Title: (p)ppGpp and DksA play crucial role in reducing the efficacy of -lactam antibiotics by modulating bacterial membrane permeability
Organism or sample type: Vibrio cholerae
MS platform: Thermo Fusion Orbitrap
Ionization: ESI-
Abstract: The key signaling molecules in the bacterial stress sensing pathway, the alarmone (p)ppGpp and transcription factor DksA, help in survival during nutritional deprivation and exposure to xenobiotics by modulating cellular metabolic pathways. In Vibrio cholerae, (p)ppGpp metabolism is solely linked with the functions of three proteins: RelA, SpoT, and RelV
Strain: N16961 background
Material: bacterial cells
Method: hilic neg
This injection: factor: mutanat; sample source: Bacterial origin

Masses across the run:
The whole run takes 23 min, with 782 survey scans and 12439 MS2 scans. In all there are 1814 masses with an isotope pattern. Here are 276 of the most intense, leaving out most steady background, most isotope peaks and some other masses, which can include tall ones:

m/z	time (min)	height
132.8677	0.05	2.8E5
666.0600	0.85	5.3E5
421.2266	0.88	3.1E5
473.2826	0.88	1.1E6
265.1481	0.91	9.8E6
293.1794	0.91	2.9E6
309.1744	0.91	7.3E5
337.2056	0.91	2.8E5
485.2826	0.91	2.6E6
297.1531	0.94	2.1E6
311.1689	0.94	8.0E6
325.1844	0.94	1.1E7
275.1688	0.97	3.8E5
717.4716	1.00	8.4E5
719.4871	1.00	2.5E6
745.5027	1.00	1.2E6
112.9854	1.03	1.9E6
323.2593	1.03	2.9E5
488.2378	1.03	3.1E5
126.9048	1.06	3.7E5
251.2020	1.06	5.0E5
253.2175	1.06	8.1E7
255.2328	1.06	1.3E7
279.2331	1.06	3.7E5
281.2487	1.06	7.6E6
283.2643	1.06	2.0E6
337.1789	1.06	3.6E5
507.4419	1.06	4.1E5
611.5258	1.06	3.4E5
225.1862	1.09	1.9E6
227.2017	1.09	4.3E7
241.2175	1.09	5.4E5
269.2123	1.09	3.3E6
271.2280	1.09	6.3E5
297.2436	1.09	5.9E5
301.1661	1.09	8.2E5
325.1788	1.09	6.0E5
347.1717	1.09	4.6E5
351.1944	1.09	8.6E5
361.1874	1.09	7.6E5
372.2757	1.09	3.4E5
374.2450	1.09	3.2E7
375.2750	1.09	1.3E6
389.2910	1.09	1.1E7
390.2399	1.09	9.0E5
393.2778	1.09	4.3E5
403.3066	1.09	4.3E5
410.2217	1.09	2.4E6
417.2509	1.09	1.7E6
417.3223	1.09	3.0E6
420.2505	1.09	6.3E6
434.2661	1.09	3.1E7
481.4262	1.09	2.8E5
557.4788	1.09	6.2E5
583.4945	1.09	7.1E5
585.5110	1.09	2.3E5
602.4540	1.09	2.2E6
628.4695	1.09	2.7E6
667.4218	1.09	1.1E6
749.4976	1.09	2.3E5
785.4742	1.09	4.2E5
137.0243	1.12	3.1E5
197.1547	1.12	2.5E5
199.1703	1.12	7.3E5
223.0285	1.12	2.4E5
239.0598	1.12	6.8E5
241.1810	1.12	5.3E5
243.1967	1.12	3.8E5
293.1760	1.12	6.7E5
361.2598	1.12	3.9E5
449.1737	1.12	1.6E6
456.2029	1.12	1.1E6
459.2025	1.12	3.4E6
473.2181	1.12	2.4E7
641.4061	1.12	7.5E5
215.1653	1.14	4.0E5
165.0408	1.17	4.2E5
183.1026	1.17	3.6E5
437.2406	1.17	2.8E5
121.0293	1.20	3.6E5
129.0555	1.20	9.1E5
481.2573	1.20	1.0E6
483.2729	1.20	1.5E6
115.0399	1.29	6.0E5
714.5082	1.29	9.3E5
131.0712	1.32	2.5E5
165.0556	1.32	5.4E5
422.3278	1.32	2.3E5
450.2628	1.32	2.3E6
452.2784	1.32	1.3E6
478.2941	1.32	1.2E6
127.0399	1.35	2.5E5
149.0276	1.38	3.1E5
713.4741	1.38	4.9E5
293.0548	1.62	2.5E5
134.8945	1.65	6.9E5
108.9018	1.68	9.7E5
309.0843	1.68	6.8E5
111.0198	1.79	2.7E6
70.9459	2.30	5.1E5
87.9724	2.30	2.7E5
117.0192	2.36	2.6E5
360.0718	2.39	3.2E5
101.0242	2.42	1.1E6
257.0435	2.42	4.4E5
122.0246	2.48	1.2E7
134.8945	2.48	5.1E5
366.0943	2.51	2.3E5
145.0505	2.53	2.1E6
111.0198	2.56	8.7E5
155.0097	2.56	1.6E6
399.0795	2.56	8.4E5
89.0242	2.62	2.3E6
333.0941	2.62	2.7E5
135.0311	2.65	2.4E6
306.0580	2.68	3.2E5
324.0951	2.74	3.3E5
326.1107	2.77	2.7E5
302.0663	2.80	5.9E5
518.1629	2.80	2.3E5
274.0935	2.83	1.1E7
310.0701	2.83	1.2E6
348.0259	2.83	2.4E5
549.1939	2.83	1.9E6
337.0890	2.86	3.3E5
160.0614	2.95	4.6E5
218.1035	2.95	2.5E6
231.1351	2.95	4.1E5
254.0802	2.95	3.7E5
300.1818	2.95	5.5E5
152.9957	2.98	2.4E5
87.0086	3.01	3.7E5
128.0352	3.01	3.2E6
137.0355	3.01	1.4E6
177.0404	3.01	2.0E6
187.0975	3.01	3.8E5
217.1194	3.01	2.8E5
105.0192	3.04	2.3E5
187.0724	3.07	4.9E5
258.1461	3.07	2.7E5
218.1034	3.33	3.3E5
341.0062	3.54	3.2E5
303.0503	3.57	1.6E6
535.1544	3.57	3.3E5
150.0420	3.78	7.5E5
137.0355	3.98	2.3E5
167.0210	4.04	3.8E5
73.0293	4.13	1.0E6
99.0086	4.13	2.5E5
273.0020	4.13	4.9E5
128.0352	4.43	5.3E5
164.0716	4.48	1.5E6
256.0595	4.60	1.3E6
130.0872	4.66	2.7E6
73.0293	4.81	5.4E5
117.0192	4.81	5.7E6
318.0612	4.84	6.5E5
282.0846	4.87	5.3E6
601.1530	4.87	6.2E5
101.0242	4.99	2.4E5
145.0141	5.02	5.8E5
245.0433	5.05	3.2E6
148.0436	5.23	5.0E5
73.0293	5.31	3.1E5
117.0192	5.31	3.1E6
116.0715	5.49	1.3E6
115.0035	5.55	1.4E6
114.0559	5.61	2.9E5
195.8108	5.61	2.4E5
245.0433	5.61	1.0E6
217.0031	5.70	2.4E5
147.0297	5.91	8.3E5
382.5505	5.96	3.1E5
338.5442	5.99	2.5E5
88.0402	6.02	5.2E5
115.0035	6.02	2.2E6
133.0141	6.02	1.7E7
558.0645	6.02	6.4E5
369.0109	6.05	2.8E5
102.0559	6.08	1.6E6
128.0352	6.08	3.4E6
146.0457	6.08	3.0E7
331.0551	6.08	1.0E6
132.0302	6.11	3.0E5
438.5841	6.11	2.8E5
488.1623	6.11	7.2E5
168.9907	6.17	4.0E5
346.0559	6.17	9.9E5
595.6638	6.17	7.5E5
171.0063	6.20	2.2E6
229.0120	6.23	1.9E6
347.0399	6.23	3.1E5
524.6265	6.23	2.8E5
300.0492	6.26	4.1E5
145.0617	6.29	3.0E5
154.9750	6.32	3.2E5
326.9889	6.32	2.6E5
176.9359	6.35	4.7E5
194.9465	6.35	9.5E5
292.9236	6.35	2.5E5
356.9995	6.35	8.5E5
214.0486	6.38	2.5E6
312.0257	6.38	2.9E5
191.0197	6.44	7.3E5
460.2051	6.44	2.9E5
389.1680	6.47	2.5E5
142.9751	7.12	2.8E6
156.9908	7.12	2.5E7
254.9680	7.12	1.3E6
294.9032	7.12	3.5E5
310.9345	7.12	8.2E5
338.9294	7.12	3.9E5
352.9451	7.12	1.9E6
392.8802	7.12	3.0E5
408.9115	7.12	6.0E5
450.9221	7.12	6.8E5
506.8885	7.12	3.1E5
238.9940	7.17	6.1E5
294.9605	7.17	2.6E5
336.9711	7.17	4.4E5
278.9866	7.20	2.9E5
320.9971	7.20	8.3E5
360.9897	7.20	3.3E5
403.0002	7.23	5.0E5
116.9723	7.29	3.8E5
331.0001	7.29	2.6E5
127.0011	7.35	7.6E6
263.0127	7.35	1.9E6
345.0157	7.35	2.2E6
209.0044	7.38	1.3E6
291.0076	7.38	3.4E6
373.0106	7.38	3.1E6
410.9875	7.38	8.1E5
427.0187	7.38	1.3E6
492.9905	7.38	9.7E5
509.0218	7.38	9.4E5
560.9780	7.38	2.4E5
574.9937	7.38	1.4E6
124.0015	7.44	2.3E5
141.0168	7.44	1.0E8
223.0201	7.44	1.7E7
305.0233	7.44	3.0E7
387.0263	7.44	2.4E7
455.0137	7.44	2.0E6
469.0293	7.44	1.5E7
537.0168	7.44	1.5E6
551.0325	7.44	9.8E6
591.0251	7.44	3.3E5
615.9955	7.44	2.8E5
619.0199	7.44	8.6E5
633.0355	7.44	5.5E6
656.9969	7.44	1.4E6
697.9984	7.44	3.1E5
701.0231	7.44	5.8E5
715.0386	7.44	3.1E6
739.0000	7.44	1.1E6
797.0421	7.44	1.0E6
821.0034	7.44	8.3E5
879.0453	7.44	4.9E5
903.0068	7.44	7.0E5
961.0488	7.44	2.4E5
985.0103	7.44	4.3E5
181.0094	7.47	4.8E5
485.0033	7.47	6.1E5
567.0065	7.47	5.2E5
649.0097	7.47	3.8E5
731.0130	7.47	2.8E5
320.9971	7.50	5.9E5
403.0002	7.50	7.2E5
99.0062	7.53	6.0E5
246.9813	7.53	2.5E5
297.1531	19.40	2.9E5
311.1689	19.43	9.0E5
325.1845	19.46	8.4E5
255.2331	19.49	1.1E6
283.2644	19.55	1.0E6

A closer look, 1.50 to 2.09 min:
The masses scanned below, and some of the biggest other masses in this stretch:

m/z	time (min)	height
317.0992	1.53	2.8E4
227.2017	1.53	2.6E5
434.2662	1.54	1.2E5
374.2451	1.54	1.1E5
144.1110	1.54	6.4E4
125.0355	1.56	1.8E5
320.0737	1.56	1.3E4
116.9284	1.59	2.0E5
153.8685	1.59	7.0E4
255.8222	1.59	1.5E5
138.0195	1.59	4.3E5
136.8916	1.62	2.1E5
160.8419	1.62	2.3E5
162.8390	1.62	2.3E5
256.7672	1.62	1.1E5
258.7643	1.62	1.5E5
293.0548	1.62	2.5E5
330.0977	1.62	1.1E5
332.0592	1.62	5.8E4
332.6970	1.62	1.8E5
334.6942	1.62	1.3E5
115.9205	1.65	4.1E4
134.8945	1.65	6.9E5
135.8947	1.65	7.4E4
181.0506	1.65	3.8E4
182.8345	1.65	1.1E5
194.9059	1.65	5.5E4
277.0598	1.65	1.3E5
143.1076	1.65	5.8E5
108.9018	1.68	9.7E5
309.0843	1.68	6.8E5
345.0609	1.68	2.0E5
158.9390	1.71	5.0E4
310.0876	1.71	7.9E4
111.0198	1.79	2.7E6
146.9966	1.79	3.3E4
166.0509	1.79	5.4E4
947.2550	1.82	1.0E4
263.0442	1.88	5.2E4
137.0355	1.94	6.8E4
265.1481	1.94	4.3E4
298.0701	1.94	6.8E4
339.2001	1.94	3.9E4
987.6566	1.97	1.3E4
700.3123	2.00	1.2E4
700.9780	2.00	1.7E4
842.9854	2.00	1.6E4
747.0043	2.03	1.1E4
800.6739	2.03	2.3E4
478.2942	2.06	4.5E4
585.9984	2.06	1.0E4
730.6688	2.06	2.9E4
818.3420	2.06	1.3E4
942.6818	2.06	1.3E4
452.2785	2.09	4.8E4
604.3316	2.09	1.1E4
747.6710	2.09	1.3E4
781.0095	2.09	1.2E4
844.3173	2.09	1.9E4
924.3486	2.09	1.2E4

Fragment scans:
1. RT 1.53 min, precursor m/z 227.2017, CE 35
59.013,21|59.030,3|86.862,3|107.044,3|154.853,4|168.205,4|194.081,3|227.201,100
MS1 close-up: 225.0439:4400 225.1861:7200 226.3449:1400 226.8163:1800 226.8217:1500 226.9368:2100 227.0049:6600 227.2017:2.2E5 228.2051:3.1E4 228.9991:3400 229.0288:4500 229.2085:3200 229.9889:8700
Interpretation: Composition C14H27O2-; not identified further.
Possible structures for C14H28O2 [M-H]- (probability): Dodecyl acetate, CCCCCCCCCCCCOC(C)=O (15%); dodecan-6-yl acetate, CCCCCCC(CCCCC)OC(C)=O (4%); 10-methylundecyl acetate, CC(=O)OCCCCCCCCCC(C)C (3%); none of these (78%)
Assigned peaks: m/z 59.013 C2H3O2-; m/z 227.201 C14H27O2- (precursor)

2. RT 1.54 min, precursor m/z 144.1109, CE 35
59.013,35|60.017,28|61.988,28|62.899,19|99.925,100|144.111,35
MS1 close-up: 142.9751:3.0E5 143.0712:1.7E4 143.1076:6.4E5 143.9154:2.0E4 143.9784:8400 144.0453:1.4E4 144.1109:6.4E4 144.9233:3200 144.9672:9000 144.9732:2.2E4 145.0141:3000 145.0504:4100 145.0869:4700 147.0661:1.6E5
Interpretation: Tentative composition C8H15O2-. What was isolated is the M+1 isotope of that ion.

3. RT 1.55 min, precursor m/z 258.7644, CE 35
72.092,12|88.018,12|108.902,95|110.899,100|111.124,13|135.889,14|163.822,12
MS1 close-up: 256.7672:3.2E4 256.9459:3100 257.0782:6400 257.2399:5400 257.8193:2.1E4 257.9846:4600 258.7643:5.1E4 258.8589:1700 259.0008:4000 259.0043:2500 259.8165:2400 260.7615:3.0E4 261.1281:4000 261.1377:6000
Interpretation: Reads as inorganic or metal-containing ion.

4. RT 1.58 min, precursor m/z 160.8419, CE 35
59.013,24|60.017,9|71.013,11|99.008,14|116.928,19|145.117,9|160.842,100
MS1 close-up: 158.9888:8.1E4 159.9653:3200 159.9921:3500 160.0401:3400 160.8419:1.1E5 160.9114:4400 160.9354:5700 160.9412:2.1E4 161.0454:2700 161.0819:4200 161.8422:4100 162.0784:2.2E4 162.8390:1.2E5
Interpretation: Reads as inorganic or metal-containing ion. A better scan would help confirm this.

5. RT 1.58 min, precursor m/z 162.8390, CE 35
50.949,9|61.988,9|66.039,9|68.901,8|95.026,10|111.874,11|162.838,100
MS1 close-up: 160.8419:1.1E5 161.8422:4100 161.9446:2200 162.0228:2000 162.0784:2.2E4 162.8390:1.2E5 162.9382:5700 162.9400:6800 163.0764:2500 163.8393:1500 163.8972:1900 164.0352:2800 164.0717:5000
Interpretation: Reads as inorganic or metal-containing ion.

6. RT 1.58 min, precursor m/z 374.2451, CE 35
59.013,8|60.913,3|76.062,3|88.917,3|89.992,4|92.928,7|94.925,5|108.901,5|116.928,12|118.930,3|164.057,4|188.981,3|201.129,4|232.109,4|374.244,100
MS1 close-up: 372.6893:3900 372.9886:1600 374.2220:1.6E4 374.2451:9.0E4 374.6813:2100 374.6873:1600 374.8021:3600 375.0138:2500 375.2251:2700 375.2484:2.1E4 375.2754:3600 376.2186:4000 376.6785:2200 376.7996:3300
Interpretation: Tentative composition C21H32N3O3-. A better scan would help confirm this.

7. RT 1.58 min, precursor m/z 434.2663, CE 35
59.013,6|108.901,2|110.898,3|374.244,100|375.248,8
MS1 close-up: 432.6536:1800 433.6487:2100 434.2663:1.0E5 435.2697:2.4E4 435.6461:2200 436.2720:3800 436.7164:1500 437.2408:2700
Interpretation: C23H36N3O5-; most likely C21H33N3O3 as [M+CH3COO]-. No structure assigned. Class: Benzene and substituted derivatives.
Possible structures for C21H33N3O3 [M+CH3COO]- (probability): CC(C)(C)C(=O)Nc1cc(NC(=O)C(C)(C)C)cc(NC(=O)C(C)(C)C)c1 (31%); N-[3,5-bis(3-methylbutanoylamino)phenyl]-3-methylbutanamide, CC(C)CC(=O)Nc1cc(NC(=O)CC(C)C)cc(NC(=O)CC(C)C)c1 (4%); none of these (65%)
Assigned peaks: m/z 59.013 C2H3O2-; m/z 374.244 C21H32N3O3- loss of C2H4O2

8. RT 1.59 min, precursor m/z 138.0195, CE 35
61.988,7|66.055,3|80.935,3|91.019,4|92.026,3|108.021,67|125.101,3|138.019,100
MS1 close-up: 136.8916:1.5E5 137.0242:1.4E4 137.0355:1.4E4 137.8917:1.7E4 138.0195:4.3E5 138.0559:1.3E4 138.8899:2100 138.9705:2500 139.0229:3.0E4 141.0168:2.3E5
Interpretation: Composition C6H4NO3-; not identified further.

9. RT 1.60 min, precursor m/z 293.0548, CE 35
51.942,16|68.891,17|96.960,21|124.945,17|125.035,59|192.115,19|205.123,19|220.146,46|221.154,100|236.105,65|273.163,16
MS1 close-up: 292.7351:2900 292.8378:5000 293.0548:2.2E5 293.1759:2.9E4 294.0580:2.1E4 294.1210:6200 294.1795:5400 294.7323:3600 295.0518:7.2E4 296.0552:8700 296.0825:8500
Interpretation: Tentative composition C10H14ClN2O6-. A better scan would help confirm this. Some main peaks are unassigned, so the spectrum may be mixed.

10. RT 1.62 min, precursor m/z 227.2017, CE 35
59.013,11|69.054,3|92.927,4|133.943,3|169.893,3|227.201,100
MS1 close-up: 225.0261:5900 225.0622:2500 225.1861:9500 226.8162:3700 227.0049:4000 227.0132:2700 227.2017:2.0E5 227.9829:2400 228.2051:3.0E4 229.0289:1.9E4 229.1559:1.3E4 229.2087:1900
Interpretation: C14H27O2-; most likely C14H28O2 as [M-H]-. No structure assigned.

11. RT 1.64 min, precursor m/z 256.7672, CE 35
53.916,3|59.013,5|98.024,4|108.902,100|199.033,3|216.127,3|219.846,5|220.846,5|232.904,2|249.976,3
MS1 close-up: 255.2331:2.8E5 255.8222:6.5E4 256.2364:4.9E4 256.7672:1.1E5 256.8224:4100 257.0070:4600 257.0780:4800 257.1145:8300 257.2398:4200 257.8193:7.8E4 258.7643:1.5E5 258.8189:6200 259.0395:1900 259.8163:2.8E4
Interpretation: Reads as inorganic or metal-containing ion. A better scan would help confirm this.

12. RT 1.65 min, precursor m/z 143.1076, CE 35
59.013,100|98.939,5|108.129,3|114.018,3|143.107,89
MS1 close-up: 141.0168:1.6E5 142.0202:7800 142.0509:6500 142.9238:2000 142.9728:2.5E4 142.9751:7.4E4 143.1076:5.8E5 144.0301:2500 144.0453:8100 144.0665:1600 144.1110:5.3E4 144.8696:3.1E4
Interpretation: C8H15O2-; most likely C8H16O2 as [M-H]-. No structure assigned.
Possible structures for C8H16O2 [M-H]- (probability): Hexyl acetate, CCCCCCOC(C)=O (25%); none of these (75%)
Assigned peaks: m/z 59.013 C2H3O2- loss of C6H12; m/z 143.107 C8H15O2- (precursor)

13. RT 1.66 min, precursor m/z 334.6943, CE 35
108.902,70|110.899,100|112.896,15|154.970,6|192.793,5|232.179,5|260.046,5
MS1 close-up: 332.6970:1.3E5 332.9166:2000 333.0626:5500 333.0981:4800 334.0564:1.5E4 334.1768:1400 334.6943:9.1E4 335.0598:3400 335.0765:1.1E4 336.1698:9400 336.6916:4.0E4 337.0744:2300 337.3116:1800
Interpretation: Reads as inorganic or metal-containing ion.

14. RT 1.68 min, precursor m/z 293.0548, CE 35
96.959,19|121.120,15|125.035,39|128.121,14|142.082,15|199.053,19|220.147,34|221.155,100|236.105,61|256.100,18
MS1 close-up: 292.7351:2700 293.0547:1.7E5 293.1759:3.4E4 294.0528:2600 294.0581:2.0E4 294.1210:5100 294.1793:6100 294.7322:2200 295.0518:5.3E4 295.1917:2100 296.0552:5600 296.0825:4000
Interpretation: Tentative composition C10H14ClN2O6-. A better scan would help confirm this. Some main peaks are unassigned, so the spectrum may be mixed.

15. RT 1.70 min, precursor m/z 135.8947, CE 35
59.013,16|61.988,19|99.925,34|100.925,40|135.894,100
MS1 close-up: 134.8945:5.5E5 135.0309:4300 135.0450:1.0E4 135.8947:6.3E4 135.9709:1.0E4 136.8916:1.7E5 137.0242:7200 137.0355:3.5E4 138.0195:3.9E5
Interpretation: Reads as inorganic or metal-containing ion. A better scan would help confirm this.

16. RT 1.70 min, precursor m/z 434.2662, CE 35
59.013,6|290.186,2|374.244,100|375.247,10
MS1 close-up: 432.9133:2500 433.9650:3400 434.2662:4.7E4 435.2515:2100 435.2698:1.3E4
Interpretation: C23H36N3O5-; most likely C21H33N3O3 as [M+CH3COO]-. No structure assigned. Class: Benzene and substituted derivatives.
Possible structures for C21H33N3O3 [M+CH3COO]- (probability): CC(C)(C)C(=O)Nc1cc(NC(=O)C(C)(C)C)cc(NC(=O)C(C)(C)C)c1 (31%); N-[3,5-bis(3-methylbutanoylamino)phenyl]-3-methylbutanamide, CC(C)CC(=O)Nc1cc(NC(=O)CC(C)C)cc(NC(=O)CC(C)C)c1 (4%); none of these (65%)
Assigned peaks: m/z 59.013 C2H3O2-; m/z 374.244 C21H32N3O3- loss of C2H4O2

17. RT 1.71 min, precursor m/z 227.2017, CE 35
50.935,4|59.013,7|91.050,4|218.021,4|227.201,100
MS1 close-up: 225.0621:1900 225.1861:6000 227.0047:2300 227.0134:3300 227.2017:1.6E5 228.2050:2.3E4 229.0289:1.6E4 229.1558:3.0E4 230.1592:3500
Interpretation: Composition C14H27O2-; not identified further.

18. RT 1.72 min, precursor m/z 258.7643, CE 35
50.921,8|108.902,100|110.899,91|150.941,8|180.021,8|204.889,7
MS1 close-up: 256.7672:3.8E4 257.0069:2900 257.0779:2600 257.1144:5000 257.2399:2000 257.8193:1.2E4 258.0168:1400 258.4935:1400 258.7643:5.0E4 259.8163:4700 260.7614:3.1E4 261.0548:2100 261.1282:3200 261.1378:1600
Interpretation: Reads as inorganic or metal-containing ion.

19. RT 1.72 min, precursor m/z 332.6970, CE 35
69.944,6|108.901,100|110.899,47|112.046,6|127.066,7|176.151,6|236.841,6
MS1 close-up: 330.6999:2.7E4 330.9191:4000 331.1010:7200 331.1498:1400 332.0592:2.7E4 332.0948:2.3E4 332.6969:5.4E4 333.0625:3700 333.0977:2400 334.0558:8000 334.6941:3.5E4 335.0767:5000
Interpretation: Reads as inorganic or metal-containing ion. The spectrum may be mixed.

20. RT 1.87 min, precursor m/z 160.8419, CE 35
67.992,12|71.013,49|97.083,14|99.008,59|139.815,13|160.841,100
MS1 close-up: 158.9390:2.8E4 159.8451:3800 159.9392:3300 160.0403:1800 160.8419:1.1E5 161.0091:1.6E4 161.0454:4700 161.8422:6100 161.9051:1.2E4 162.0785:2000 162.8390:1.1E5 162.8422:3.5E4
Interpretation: Unknown.

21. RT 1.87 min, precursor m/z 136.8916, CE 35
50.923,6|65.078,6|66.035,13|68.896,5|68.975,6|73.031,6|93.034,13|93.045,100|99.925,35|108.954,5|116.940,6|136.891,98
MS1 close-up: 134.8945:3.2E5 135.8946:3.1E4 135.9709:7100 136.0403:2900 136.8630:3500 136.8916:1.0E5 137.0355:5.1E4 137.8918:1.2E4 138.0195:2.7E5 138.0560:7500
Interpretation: No confident match or formula.

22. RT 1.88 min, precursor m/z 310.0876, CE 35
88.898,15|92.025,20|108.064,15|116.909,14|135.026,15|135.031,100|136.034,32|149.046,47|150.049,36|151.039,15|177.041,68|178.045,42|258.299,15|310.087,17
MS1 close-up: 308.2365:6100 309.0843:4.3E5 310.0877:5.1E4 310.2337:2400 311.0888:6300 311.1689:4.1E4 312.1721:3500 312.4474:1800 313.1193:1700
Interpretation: C12H13N4O6-; most likely C12H14N4O6 as [M-H]-. No structure assigned. What was isolated is the M+1 isotope of that ion.

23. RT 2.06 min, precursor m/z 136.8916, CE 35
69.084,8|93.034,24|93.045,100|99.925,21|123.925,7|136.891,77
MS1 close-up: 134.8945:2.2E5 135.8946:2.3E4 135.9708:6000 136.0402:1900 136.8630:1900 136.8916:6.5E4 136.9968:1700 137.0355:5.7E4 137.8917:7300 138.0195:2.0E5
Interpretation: Reads as inorganic or metal-containing ion. A better scan would help confirm this. The spectrum may be mixed.

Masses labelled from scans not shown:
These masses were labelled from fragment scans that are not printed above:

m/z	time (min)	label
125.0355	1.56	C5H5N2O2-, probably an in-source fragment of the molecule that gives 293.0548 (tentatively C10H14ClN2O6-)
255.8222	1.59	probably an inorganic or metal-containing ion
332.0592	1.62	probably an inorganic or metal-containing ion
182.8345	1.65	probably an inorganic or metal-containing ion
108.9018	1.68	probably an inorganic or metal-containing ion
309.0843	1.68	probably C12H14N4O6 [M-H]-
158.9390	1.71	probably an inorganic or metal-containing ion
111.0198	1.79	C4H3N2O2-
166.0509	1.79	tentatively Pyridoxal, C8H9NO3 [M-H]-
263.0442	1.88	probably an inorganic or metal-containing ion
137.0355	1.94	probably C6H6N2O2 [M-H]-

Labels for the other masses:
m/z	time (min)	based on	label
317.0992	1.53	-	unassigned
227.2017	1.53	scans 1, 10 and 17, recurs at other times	probably C14H28O2 [M-H]- (perhaps background, or a peak's tail)
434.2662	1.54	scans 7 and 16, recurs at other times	probably C21H33N3O3 [M+CH3COO]- (perhaps background, or a peak's tail)
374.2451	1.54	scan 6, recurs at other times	tentatively C21H32N3O3- (perhaps background, or a peak's tail)
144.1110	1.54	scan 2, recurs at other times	perhaps an isotope peak of C8H15O2- (perhaps background, or a peak's tail)
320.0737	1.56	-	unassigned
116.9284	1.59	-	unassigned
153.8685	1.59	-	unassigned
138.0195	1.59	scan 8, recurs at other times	probably C6H4NO3- (perhaps background, or a peak's tail)
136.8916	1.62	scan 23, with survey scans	probably an isotope peak of 134.8945
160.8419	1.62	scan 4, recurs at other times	probably an inorganic or metal-containing ion (perhaps background, or a peak's tail)
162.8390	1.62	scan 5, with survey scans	probably an isotope peak of 160.8419
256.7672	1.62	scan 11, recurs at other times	probably an inorganic or metal-containing ion (perhaps background, or a peak's tail)
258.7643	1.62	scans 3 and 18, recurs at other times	probably an inorganic or metal-containing ion (perhaps background, or a peak's tail)
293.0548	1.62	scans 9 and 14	tentatively C10H14ClN2O6- (the spectrum may be mixed)
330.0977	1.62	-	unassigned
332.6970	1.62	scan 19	probably an inorganic or metal-containing ion
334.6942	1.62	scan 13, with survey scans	probably an isotope peak of 332.6970
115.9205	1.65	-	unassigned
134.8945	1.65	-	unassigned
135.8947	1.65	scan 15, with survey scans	probably an isotope peak of 134.8945
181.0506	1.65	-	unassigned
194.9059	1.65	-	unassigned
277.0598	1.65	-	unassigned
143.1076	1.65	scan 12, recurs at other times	probably C8H16O2 [M-H]- (perhaps background, or a peak's tail)
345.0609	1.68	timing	probably [M+Cl]- of the molecule that gives 309.0843 (C12H14N4O6)
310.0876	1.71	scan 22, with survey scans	probably an isotope peak of 309.0843
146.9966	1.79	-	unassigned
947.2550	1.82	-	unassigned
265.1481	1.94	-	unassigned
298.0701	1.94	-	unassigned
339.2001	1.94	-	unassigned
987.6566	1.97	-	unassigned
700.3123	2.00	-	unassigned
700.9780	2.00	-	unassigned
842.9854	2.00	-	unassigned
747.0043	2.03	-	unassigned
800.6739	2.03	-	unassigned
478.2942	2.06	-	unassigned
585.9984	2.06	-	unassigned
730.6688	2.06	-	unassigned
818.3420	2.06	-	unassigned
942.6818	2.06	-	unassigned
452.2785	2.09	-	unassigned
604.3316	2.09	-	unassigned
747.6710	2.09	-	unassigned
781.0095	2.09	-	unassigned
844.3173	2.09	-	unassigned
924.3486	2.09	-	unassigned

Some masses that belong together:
- At 1.68 min, 2 masses probably come from one molecule, C12H14N4O6: 309.0843 [M-H]- and 345.0609 [M+Cl]-.